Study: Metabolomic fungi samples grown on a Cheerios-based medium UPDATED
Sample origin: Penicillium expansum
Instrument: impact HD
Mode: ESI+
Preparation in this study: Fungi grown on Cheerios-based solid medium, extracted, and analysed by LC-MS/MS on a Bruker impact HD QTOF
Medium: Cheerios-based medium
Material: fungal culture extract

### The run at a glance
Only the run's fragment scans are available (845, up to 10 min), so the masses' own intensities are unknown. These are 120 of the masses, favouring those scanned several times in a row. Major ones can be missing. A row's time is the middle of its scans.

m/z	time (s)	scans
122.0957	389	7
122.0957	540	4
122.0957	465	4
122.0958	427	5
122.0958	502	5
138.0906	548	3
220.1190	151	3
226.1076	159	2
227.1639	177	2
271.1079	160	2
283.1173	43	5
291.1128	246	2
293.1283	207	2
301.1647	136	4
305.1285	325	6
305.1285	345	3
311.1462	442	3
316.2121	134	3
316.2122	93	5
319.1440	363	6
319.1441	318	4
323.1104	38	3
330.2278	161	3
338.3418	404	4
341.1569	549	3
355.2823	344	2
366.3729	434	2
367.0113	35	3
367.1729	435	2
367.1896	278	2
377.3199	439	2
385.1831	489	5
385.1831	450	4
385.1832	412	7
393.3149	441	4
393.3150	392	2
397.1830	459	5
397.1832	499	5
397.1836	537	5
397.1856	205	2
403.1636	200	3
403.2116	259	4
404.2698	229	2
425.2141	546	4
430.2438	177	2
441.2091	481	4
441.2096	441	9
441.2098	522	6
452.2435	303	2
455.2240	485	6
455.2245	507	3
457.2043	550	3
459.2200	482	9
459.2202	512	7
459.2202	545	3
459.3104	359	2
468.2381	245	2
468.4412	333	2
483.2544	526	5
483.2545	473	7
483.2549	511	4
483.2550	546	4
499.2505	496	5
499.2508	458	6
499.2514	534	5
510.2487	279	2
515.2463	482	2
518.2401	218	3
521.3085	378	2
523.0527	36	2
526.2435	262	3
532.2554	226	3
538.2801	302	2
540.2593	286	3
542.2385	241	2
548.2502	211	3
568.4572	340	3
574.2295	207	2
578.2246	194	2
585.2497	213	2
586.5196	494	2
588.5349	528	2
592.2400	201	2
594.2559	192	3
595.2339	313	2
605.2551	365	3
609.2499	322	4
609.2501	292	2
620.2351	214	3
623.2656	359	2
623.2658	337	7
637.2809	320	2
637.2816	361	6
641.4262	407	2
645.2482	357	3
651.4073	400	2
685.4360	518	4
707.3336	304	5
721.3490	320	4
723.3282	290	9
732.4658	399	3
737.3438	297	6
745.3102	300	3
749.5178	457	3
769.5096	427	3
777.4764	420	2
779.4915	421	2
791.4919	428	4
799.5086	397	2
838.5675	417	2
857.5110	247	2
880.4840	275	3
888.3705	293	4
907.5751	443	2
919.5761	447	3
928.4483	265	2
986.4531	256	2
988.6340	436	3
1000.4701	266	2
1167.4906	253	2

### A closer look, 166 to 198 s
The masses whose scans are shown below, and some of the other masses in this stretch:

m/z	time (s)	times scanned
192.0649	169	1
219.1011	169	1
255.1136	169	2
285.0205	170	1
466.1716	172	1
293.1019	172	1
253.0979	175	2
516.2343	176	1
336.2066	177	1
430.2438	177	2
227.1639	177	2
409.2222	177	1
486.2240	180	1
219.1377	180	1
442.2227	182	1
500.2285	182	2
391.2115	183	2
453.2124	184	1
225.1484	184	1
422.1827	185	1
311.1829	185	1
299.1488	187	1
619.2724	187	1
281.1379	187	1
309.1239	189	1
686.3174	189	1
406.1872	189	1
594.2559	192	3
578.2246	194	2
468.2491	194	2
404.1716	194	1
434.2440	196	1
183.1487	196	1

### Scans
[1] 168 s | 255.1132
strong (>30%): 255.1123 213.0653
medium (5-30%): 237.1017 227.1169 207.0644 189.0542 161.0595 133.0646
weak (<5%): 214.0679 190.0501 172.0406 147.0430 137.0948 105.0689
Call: Best ion formula, uncertain: C15H15N2O2+. (p = 0.52).
Peak assignments: m/z 105.0689 C8H9+; m/z 133.0646 C9H9O+; m/z 147.0430 C9H7O2+; m/z 161.0595 C10H9O2+; m/z 213.0653 C12H9N2O2+; m/z 227.1169 C14H15N2O+; m/z 237.1017 C15H13N2O+; m/z 255.1123 C15H15N2O2+ precursor

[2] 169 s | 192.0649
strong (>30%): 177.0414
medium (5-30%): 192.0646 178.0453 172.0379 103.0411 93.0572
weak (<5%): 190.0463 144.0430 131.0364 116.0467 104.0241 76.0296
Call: Likely formula C10H9NO3 ([M+H]+, ion C10H10NO3+). (p = 0.93).
Peak assignments: m/z 103.0411 C7H5N+•; m/z 177.0414 C9H7NO3+•; m/z 192.0646 C10H10NO3+ precursor

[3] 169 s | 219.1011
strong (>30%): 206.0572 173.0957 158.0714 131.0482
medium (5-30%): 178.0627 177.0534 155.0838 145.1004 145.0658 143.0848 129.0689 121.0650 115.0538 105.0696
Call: Likely formula C13H14O3 ([M+H]+, ion C13H15O3+). (p = 0.71).
Peak assignments: m/z 105.0696 C8H9+; m/z 115.0538 C9H7+; m/z 121.0650 C8H9O+; m/z 129.0689 C10H9+; m/z 131.0482 C9H7O+; m/z 143.0848 C11H11+; m/z 145.1004 C11H13+; m/z 158.0714 C11H10O+•; m/z 173.0957 C12H13O+; m/z 177.0534 C10H9O3+; m/z 178.0627 C10H10O3+•

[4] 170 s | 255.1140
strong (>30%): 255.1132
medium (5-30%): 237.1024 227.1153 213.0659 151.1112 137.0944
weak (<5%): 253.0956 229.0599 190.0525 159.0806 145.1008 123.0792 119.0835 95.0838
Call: Neutral losses: H2O to 237.1024, C3H6 to 213.0659. Fragments with one fitting formula: 151.1112 C10H15O+, 145.1008 C11H13+. No formula scored well. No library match.

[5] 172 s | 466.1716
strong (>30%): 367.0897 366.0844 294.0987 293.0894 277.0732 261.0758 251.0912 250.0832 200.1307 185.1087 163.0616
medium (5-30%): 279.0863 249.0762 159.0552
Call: No formula scored well. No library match.

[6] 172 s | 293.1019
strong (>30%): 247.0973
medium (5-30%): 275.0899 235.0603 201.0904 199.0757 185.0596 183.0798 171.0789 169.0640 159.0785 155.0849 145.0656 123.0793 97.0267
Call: The ion is C15H17O6+.

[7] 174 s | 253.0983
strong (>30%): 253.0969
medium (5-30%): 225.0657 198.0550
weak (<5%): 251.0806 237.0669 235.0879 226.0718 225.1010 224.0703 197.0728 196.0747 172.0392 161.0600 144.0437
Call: Probably not a sample metabolite as such: calcium adduct ion, CaC11H19NO3+. (p = 0.61)

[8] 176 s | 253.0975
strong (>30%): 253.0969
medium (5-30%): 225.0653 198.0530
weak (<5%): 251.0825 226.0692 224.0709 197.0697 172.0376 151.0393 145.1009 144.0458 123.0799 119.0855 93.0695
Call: Best ion formula, uncertain: C15H13N2O2+. This scan alone may not settle the call.

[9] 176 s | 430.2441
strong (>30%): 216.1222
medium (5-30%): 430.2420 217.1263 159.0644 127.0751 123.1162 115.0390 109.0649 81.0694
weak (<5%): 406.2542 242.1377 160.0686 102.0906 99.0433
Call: [M+H]+ of C21H35NO8, probably COC(=O)CCC(=O)OCCN1C(C)(C)CC(OC(=O)CCC(=O)OC)CC1(C)C. (p = 0.77). Class: Carboxylic acids and derivatives.
Peak assignments: m/z 81.0694 C6H9+; m/z 102.0906 C5H12NO+; m/z 109.0649 C7H9O+; m/z 115.0390 C5H7O3+ (*C(=O)CCC(=O)OC); m/z 123.1162 C9H15+; m/z 127.0751 C7H11O2+; m/z 159.0644 C7H11O4+ (*CCOC(=O)CCC(=O)OC); m/z 216.1222 C10H18NO4+; m/z 242.1377 C12H20NO4+; m/z 430.2420 C21H36NO8+ precursor
Possible structures for C21H35NO8 [M+H]+ (probability): COC(=O)CCC(=O)OCCN1C(C)(C)CC(OC(=O)CCC(=O)OC)CC1(C)C 77%; something else 23%

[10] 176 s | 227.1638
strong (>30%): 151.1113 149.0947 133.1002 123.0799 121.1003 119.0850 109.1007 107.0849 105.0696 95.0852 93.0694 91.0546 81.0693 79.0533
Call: Likely formula C13H22O3 ([M+H]+, ion C13H23O3+). (p = 0.96).
Peak assignments: m/z 79.0533 C6H7+; m/z 81.0693 C6H9+; m/z 91.0546 C7H7+; m/z 93.0694 C7H9+; m/z 95.0852 C7H11+; m/z 105.0696 C8H9+; m/z 107.0849 C8H11+; m/z 109.1007 C8H13+; m/z 119.0850 C9H11+; m/z 121.1003 C9H13+; m/z 123.0799 C8H11O+; m/z 133.1002 C10H13+; m/z 149.0947 C10H13O+; m/z 151.1113 C10H15O+

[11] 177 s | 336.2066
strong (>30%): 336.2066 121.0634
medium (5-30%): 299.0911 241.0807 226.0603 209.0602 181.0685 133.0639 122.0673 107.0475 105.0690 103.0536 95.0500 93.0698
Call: Likely formula C21H25N3O ([M+H]+, ion C21H26N3O+). (p = 0.80).
Peak assignments: m/z 93.0698 C7H9+; m/z 103.0536 C8H7+; m/z 105.0690 C8H9+; m/z 133.0639 C9H9O+; m/z 336.2066 C21H26N3O+ precursor

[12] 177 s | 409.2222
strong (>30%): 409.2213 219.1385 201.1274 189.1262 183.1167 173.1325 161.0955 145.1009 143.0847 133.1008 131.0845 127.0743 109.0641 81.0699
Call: Likely formula C22H32O7 ([M+H]+, ion C22H33O7+). (p = 0.72).
Peak assignments: m/z 81.0699 C6H9+; m/z 109.0641 C7H9O+; m/z 127.0743 C7H11O2+; m/z 131.0845 C10H11+; m/z 133.1008 C10H13+; m/z 143.0847 C11H11+; m/z 145.1009 C11H13+; m/z 161.0955 C11H13O+; m/z 173.1325 C13H17+; m/z 183.1167 C14H15+; m/z 189.1262 C13H17O+; m/z 201.1274 C14H17O+; m/z 409.2213 C22H33O7+ precursor

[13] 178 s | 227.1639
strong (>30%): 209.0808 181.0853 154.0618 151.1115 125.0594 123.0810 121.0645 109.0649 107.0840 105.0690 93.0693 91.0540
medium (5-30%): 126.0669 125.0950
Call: The ion is C13H23O3+.

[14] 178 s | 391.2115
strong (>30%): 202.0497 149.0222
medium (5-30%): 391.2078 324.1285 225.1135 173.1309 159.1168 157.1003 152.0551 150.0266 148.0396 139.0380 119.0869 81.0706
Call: Likely formula C22H30O6 ([M+H]+, ion C22H31O6+). (p = 0.74).
Peak assignments: m/z 139.0380 C7H7O3+; m/z 149.0222 C8H5O3+; m/z 157.1003 C12H13+; m/z 159.1168 C12H15+; m/z 173.1309 C13H17+; m/z 391.2078 C22H31O6+ precursor

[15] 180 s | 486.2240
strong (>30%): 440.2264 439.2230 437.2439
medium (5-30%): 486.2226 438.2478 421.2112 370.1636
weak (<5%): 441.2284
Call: Best ion formula, uncertain: C25H32N3O7+.

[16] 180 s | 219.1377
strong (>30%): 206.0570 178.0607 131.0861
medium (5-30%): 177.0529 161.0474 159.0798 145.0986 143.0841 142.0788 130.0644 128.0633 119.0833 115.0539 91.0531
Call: Best ion formula, uncertain: C14H19O2+. Much of the strong signal is not assigned to this ion.

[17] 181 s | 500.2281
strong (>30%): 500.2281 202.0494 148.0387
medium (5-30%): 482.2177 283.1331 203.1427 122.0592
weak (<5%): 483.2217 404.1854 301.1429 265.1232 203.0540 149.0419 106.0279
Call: Likely formula C27H33NO8 ([M+H]+, ion C27H34NO8+). (p = 0.98). Class: Steroids and steroid derivatives.
Peak assignments: m/z 106.0279 C6H4NO+; m/z 122.0592 C7H8NO+; m/z 148.0387 C8H6NO2+; m/z 202.0494 C11H8NO3+; m/z 203.1427 C14H19O+; m/z 283.1331 C18H19O3+; m/z 301.1429 C18H21O4+; m/z 404.1854 C25H26NO4+; m/z 482.2177 C27H32NO7+; m/z 500.2281 C27H34NO8+ precursor
Possible structures for C27H33NO8 [M+H]+ (probability): 1,11-dideacetyl pyripyropene A, CC(=O)OC1CC2C(C)(CO)C(O)CCC2(C)C2C(O)c3c(cc(-c4cccnc4)oc3=O)OC12C 10%; COC1OCC2(C)C(CCC3(C)C2CC(O)C2(C)Oc4cc(-c5cccnc5)oc(=O)c4C(O)C32)O1 6%; CC(=O)OCC1(C)C(O)CCC2(C)C1CC(O)C1(C)Oc3cc(-c4cccnc4)oc(=O)c3C(O)C21 (in silico) 6%; something else 78%

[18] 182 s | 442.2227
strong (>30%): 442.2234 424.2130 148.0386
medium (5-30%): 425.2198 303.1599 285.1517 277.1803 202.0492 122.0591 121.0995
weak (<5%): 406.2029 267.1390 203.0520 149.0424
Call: Likely formula C25H31NO6 ([M+H]+, ion C25H32NO6+). (p = 0.80). Class: Steroids and steroid derivatives.
Peak assignments: m/z 122.0591 C7H8NO+; m/z 148.0386 C8H6NO2+; m/z 202.0492 C11H8NO3+; m/z 277.1803 C20H23N+•; m/z 303.1599 C21H21NO+•; m/z 442.2234 C25H32NO6+ precursor

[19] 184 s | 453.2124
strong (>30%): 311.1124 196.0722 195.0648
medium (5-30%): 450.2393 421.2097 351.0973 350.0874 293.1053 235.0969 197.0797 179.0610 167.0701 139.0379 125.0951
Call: Candidate ion formulas, none certain: C24H29N4O5+, score 0.42. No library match.

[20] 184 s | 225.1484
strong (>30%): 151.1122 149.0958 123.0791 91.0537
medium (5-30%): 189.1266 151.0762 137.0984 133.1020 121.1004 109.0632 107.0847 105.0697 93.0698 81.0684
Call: Best ion formula, uncertain: C13H21O3+. The call may need more than this one scan.

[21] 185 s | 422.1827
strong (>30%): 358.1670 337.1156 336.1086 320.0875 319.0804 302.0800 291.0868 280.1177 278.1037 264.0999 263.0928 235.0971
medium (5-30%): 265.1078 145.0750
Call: Neutral losses: CH2O2 + H2O to 358.1670. Fragments with one fitting formula: 145.0750 C9H9N2+. Candidate ion formulas, none certain: C22H24N5O4+, score 0.16. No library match.

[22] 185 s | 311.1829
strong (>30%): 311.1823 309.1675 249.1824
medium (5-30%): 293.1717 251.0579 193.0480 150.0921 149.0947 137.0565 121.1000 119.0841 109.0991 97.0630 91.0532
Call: Neutral losses: H2O to 293.1717. Fragments with one fitting formula: 121.1000 C9H13+, 91.0532 C7H7+. Possible markers: 91.0532 (benzyl or tropylium). No formula scored well. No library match.

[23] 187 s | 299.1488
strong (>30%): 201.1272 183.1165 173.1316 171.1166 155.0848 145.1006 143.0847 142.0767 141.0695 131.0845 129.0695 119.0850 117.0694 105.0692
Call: Likely formula C15H22O6 ([M+H]+, ion C15H23O6+). (p = 0.94).
Peak assignments: m/z 105.0692 C8H9+; m/z 117.0694 C9H9+; m/z 119.0850 C9H11+; m/z 129.0695 C10H9+; m/z 131.0845 C10H11+; m/z 141.0695 C11H9+; m/z 142.0767 C11H10+•; m/z 143.0847 C11H11+; m/z 145.1006 C11H13+; m/z 155.0848 C12H11+; m/z 171.1166 C13H15+; m/z 173.1316 C13H17+; m/z 183.1165 C14H15+; m/z 201.1272 C14H17O+

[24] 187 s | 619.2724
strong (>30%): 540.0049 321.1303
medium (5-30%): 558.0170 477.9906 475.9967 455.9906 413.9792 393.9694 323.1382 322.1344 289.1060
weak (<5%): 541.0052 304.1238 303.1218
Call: Appears at about the same time as scan 23, and the two masses fit one molecule, C15H22O6, as [M+H]+ there and [2M+Na]+ here. The ion is then C30H44NaO12+.
Peak assignments: m/z 289.1060 C16H17O5+; m/z 303.1218 C17H19O5+

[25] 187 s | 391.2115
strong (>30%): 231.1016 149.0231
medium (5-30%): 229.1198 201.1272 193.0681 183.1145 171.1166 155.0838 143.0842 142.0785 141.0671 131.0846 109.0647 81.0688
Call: The ion is C22H31O6+. (p = 0.95).
Peak assignments: m/z 81.0688 C6H9+; m/z 109.0647 C7H9O+; m/z 131.0846 C10H11+; m/z 143.0842 C11H11+; m/z 149.0231 C8H5O3+; m/z 171.1166 C13H15+; m/z 201.1272 C14H17O+; m/z 231.1016 C14H15O3+
Possible structures for C22H30O6 [M+H]+ (probability): durumhemiketalolide B, C=C1C(=O)OC2CC1C1(O)CC(C)=CCCC(C)=CCCC2(COC(C)=O)O1 8%; CC(=O)OCC(=O)C1(O)C(O)CC2C3CCC4=CC(=O)CCC4C3CCC21C 4%; something else 88%

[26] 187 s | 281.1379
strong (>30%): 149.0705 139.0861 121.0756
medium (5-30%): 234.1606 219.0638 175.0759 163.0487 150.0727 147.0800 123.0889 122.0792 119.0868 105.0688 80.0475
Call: The ion is C15H21O5+. Another ion of the same compound would help confirm this. Much of the strong signal is not assigned to this ion.

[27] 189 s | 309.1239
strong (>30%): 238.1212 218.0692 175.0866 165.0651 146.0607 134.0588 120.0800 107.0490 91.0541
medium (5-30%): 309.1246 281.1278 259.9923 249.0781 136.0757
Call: Neutral losses: CO to 281.1278. Fragments with one fitting formula: 136.0757 C8H10NO+, 120.0800 C8H10N+, 107.0490 C7H7O+, 91.0541 C7H7+. Possible markers: 136.0757 (tyrosine immonium), 120.0800 (phenylalanine immonium), 91.0541 (benzyl or tropylium). No formula scored well. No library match.

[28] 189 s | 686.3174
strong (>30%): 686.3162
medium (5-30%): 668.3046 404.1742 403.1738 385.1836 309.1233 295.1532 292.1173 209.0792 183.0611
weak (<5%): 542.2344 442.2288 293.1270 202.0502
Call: Neutral losses: H2O to 668.3046. No formula scored well. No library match.

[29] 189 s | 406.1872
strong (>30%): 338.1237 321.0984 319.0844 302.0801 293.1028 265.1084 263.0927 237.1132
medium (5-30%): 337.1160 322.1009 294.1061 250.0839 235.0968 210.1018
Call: Neutral losses: C5H8 to 338.1237. No formula scored well. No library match.

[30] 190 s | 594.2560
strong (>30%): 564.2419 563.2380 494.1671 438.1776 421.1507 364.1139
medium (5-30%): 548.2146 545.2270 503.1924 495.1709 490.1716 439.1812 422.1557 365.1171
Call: Neutral losses: C2H6O to 548.2146, C3H9NO2 to 503.1924. No formula scored well. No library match.

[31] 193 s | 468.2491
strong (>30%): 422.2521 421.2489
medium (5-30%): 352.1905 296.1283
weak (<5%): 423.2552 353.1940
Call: Likely formula C26H33N3O5 ([M+H]+, ion C26H34N3O5+).

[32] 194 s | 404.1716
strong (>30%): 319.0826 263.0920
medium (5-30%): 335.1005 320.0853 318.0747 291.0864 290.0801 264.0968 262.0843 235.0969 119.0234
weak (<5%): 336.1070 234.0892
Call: No formula scored well. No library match.

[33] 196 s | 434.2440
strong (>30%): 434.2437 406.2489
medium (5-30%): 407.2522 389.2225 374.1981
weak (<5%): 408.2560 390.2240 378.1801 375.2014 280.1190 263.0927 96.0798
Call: Likely formula C26H31N3O3 ([M+H]+, ion C26H32N3O3+). (p = 0.99).
Peak assignments: m/z 96.0798 C6H10N+; m/z 374.1981 C24H26N2O2+•; m/z 378.1801 C22H24N3O3+; m/z 389.2225 C25H29N2O2+; m/z 406.2489 C25H32N3O2+; m/z 434.2437 C26H32N3O3+ precursor
Possible structures for C26H31N3O3 [M+H]+ (probability): CC1(C)CC(=O)c2c(ccc3c4c([nH]c23)C(C)(C)C2CC35CCCN3CC2(C4)NC5=O)O1 19%; CC1(C)C=Cc2c(ccc3c2NC(=O)C32CC34CN5CCCC5(CC3C2(C)C)C(=O)N4)O1 (in silico) 4%; something else 77%

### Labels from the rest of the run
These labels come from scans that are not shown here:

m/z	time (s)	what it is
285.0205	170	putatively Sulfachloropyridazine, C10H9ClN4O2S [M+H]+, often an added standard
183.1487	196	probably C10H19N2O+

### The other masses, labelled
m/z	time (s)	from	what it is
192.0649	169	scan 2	probably C10H9NO3 [M+H]+
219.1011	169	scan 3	probably C13H14O3 [M+H]+
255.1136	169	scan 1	tentatively C15H15N2O2+
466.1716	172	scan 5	no label
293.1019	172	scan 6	probably C15H17O6+
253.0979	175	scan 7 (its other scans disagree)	probably a calcium adduct ion
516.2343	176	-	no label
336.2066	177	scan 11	probably C21H25N3O [M+H]+
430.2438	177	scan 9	likely COC(=O)CCC(=O)OCCN1C(C)(C)CC(OC(=O)CCC(=O)OC)CC1(C)C, C21H35NO8 [M+H]+, usually a lab contaminant
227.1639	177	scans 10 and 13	probably C13H22O3 [M+H]+
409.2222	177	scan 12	probably C22H32O7 [M+H]+
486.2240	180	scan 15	tentatively C25H32N3O7+
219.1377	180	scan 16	tentatively C14H19O2+ (the spectrum may be mixed)
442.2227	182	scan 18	probably C25H31NO6 [M+H]+
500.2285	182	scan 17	probably C27H33NO8 [M+H]+
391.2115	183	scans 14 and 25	probably C22H30O6 [M+H]+
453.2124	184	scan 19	no label
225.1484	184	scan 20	tentatively C13H21O3+
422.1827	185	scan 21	no label
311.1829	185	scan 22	no label
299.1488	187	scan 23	probably C15H22O6 [M+H]+
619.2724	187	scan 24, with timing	probably [2M+Na]+ of the molecule that gives 299.1488 (C15H22O6)
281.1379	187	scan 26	probably C15H21O5+ (the spectrum may be mixed)
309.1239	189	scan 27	no label
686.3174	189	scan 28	no label
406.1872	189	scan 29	no label
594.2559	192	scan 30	no label
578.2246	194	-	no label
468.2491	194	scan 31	probably C26H33N3O5 [M+H]+
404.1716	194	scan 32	no label
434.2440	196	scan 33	probably C26H31N3O3 [M+H]+

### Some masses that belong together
- At 187 s, 2 masses probably come from one molecule, C15H22O6: 299.1488 [M+H]+ and 619.2724 [2M+Na]+.